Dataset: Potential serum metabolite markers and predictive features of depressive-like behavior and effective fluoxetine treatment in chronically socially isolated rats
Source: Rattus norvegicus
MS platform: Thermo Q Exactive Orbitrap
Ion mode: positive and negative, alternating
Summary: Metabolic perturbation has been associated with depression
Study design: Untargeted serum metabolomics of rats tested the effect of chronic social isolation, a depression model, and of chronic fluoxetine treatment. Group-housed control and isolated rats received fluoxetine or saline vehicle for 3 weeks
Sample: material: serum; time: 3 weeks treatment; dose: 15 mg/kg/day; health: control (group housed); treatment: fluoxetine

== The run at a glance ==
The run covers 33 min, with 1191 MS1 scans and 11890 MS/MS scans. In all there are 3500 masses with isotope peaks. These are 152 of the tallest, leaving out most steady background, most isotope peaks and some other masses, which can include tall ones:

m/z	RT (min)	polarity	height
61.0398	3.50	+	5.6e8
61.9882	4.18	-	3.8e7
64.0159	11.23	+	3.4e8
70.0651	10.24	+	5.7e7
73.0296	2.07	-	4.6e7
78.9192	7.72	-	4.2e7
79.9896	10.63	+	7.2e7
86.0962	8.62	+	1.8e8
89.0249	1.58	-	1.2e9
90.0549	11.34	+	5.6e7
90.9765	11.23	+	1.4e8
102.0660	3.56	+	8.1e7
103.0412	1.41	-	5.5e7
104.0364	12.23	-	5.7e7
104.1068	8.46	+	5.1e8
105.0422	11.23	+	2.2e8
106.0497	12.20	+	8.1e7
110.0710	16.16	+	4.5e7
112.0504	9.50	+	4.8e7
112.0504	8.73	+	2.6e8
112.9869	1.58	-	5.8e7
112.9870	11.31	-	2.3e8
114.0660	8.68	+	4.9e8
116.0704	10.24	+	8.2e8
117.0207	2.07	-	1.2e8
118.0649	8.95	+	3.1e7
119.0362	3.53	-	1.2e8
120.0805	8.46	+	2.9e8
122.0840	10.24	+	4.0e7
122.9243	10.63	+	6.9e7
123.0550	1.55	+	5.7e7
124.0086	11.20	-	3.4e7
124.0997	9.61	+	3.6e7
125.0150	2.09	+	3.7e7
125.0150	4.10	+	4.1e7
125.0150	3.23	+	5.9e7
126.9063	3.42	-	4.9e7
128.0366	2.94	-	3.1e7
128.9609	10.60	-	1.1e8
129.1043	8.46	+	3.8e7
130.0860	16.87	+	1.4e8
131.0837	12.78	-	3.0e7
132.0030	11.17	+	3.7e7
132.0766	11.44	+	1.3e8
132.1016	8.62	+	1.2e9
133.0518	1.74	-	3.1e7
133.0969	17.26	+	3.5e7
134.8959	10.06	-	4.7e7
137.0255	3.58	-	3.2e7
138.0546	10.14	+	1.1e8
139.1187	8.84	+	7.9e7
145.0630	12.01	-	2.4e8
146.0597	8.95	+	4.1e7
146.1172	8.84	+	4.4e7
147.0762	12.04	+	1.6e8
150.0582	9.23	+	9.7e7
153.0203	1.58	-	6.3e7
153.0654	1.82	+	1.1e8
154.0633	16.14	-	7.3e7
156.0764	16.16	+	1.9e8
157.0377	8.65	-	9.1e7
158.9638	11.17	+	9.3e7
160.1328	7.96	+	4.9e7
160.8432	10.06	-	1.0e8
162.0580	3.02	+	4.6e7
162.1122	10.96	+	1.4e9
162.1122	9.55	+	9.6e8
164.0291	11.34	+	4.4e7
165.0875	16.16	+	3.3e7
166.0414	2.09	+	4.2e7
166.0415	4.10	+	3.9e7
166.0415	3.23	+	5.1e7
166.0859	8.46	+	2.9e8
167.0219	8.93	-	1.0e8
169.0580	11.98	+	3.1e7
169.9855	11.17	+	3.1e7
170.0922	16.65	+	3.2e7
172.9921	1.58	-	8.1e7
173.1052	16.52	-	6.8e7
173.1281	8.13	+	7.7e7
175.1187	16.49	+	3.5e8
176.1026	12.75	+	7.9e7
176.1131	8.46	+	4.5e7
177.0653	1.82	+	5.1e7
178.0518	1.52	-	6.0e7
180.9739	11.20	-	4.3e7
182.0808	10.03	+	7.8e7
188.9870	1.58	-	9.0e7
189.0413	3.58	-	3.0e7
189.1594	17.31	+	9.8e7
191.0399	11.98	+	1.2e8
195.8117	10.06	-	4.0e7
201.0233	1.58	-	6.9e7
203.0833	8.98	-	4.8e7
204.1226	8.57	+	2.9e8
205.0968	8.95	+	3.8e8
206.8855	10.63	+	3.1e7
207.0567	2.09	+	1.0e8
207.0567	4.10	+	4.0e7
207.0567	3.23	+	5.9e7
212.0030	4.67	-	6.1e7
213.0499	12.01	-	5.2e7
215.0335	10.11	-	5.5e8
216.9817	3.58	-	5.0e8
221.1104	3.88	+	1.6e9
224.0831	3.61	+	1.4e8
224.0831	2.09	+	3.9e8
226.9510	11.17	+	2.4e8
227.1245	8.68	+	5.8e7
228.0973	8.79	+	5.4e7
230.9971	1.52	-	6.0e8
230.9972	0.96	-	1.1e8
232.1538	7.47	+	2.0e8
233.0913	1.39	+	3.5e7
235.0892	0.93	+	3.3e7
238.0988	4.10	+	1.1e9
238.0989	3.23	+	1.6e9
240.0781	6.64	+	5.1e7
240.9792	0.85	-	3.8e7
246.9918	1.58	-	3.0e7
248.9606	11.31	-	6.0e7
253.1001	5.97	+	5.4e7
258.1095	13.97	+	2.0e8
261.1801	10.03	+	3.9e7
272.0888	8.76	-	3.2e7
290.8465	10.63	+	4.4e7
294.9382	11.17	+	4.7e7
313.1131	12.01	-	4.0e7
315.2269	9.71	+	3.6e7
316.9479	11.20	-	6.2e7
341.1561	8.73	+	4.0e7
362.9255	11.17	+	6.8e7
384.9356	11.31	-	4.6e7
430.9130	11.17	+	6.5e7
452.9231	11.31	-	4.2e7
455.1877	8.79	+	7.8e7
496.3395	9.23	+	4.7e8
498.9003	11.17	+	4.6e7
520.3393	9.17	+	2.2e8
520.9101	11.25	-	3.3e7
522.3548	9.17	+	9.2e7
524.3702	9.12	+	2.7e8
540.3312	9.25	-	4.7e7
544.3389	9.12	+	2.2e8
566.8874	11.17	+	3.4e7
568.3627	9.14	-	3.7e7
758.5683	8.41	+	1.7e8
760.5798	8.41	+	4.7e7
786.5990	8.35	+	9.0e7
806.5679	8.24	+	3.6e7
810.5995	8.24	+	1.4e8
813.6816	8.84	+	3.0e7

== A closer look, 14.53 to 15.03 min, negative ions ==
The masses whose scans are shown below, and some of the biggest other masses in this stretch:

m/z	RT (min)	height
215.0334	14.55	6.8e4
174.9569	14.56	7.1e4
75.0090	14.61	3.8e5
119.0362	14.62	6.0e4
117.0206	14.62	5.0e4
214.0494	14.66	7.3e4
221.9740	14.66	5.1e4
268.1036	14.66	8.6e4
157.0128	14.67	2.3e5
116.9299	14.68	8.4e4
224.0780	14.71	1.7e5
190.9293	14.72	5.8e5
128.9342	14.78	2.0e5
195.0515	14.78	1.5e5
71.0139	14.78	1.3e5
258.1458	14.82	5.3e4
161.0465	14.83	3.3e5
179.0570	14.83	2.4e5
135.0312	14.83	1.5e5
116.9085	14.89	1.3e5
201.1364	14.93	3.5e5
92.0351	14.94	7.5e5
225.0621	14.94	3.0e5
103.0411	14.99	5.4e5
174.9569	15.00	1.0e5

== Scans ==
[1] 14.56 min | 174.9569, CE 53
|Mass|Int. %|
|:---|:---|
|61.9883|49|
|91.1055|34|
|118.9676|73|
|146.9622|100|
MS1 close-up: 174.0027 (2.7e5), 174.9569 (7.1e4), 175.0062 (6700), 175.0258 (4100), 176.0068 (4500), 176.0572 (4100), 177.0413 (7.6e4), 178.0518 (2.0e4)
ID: Likely inorganic or metal-containing ion. Estimated probability 0.80.

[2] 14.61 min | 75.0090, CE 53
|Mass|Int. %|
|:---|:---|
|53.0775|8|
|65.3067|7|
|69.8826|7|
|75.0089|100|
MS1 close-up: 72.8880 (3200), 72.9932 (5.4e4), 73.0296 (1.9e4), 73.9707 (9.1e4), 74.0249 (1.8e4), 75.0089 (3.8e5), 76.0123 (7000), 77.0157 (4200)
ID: Composition C2H3O3-; not identified further. A better scan would help confirm this.

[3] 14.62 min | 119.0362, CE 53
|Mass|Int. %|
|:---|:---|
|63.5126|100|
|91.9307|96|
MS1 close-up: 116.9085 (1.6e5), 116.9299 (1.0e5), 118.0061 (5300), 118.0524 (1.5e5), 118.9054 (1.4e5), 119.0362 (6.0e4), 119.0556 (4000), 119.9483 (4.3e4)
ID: Best ion formula, uncertain: C5H3N4-. A better scan would help confirm this. Some main peaks are unassigned, so the spectrum may be mixed. The spectrum may be mixed.

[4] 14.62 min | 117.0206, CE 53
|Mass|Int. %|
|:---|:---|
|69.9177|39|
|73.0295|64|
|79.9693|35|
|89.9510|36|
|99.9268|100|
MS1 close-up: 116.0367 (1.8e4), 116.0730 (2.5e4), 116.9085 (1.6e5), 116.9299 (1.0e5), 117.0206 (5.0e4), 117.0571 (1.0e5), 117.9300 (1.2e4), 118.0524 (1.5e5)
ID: Likely inorganic or metal-containing ion. Estimated probability 0.65. The spectrum may be mixed.

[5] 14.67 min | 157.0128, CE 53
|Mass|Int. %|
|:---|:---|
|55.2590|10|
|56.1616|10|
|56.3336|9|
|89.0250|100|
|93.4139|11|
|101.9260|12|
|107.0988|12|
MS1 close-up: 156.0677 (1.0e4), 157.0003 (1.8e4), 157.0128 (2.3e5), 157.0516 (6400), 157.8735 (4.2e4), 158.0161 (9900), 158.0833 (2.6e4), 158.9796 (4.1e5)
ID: Best ion formula, uncertain: C5H2N4NaO-. This ion alone may not settle the call. Some main peaks are unassigned, so the spectrum may be mixed.

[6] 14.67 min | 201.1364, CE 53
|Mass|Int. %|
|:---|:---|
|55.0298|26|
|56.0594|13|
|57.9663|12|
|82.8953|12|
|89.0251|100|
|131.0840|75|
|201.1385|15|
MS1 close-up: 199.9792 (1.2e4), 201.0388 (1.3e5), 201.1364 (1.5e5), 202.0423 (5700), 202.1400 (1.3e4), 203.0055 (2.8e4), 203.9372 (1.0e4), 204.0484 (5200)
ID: No formula scored well. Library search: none.

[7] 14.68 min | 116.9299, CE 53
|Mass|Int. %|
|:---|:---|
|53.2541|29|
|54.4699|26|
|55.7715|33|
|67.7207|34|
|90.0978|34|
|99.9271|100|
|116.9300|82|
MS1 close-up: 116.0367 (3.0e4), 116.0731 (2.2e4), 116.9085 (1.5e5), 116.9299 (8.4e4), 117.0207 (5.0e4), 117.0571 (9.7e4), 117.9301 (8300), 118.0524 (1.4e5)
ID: Likely inorganic or metal-containing ion. A better scan would help confirm this. Estimated probability 0.75. The spectrum may be mixed.

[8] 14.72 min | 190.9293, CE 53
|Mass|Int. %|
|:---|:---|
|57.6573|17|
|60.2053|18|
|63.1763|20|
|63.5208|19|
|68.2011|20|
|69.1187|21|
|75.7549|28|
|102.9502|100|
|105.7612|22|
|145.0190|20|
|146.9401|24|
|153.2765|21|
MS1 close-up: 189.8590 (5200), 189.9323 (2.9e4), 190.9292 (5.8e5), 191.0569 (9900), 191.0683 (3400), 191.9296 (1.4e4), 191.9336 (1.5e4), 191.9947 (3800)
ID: Likely inorganic or metal-containing ion. A better scan would help confirm this. Estimated probability 0.78.

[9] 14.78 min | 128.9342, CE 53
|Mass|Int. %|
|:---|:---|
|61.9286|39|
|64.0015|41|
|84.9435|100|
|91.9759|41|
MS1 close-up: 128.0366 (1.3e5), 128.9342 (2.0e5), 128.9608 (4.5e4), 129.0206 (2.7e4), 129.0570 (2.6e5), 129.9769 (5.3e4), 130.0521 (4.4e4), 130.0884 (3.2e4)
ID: Likely inorganic or metal-containing ion. Estimated probability 0.65. The spectrum may be mixed.

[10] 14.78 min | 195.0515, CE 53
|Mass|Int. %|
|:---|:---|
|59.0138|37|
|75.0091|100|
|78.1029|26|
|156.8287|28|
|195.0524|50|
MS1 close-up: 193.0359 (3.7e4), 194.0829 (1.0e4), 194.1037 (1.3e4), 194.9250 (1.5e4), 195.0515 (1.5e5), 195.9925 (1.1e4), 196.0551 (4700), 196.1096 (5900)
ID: Best ion formula, uncertain: C6H11O7-. A better scan would help confirm this. Estimated probability 0.84.
Annotated peaks:
195.0524: C6H11O7- precursor
75.0091: C2H3O3-
59.0138: C2H3O2-

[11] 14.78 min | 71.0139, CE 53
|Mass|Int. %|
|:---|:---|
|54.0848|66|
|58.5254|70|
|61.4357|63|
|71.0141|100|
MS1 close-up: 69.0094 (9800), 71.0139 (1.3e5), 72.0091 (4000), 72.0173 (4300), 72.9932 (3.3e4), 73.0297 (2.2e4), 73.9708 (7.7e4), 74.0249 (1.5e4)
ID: Best ion formula, uncertain: C3H3O2-. This ion alone may not settle the call. Some main peaks are unassigned, so the spectrum may be mixed.

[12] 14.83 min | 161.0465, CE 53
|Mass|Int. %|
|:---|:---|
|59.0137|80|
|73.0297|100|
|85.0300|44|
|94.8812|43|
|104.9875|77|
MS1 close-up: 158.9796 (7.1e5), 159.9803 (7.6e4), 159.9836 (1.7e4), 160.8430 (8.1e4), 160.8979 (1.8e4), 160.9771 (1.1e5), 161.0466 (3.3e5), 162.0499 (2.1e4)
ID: Best ion formula, uncertain: C7H5N4O-. This ion alone may not settle the call.

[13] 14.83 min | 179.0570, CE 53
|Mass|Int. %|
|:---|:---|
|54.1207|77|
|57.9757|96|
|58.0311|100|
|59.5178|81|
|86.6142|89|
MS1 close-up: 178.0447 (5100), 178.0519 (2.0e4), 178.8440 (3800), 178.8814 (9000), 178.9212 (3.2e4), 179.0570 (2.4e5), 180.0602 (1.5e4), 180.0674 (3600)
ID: Best ion formula, uncertain: C7H7N4O2-. A better scan would help confirm this. Some main peaks are unassigned, so the spectrum may be mixed.

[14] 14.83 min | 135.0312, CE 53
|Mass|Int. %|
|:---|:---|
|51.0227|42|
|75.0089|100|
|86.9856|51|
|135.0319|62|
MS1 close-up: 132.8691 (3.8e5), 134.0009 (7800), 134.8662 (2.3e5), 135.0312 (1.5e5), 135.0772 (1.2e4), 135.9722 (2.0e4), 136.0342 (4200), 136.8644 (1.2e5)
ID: Best ion formula, uncertain: C5H3N4O-. The spectrum may be mixed.

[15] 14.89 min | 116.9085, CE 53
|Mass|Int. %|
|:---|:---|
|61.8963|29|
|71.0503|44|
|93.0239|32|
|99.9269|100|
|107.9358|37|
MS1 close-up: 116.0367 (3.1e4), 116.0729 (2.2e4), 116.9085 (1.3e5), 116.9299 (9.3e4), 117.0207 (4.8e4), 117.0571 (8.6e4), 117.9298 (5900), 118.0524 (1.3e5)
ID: Likely inorganic or metal-containing ion. Estimated probability 0.65. The spectrum may be mixed.

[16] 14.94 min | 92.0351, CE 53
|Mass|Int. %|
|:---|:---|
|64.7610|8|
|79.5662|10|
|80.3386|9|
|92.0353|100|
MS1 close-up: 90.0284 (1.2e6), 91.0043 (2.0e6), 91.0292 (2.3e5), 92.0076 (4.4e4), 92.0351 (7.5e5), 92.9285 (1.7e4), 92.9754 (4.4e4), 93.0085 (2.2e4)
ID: Best ion formula, uncertain: C2H6NO3-. A better scan would help confirm this.

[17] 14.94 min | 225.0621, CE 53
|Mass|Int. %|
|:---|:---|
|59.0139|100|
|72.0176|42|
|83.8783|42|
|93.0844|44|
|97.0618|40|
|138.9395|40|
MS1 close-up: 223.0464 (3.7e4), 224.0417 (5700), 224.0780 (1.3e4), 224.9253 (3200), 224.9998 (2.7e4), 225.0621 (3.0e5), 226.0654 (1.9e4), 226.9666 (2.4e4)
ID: Best ion formula, uncertain: C8H9N4O4-. This ion alone may not settle the call. Some main peaks are unassigned, so the spectrum may be mixed.

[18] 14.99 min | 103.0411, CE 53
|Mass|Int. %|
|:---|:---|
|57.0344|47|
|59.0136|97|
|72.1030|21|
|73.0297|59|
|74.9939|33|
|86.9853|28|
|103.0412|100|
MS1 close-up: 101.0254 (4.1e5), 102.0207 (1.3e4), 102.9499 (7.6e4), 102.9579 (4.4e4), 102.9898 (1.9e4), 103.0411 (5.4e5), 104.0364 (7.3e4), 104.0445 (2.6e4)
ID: No formula scored well. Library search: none.

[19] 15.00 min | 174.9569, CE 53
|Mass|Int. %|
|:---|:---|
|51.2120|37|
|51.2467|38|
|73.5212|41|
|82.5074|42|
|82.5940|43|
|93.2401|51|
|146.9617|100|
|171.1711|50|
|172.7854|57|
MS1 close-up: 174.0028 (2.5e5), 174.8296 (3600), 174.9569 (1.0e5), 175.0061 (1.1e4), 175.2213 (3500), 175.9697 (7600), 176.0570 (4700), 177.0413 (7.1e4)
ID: Likely inorganic or metal-containing ion. A better scan would help confirm this. Estimated probability 0.78.

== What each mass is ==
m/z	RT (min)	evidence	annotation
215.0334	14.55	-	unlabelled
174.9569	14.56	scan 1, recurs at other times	probably an inorganic or metal-containing ion (perhaps background, or a peak's tail)
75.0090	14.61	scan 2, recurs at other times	probably C2H3O3- (perhaps background, or a peak's tail)
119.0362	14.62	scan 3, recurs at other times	tentatively C5H3N4- (the spectrum may be mixed) (perhaps background, or a peak's tail)
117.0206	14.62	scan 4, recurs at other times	probably an inorganic or metal-containing ion (perhaps background, or a peak's tail)
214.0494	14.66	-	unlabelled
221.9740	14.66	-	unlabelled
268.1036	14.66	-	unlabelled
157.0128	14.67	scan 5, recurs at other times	tentatively C5H2N4NaO- (the spectrum may be mixed) (perhaps background, or a peak's tail)
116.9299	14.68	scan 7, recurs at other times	probably an inorganic or metal-containing ion (perhaps background, or a peak's tail)
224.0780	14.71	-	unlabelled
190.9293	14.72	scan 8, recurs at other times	probably an inorganic or metal-containing ion (perhaps background, or a peak's tail)
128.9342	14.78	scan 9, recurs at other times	probably an inorganic or metal-containing ion (perhaps background, or a peak's tail)
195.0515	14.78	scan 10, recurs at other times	tentatively C6H11O7- (perhaps background, or a peak's tail)
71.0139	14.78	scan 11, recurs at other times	tentatively C3H3O2- (the spectrum may be mixed) (perhaps background, or a peak's tail)
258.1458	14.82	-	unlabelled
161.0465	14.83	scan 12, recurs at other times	tentatively C7H5N4O- (perhaps background, or a peak's tail)
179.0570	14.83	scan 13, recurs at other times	tentatively C7H7N4O2- (the spectrum may be mixed) (perhaps background, or a peak's tail)
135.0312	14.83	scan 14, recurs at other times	tentatively C5H3N4O- (the spectrum may be mixed) (perhaps background, or a peak's tail)
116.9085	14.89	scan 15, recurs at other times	probably an inorganic or metal-containing ion (perhaps background, or a peak's tail)
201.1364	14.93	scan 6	unlabelled
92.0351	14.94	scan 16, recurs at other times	tentatively C2H6NO3- (perhaps background, or a peak's tail)
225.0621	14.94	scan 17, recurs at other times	tentatively C8H9N4O4- (the spectrum may be mixed) (perhaps background, or a peak's tail)
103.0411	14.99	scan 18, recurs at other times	unlabelled (perhaps background, or a peak's tail)
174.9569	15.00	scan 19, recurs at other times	probably an inorganic or metal-containing ion (perhaps background, or a peak's tail)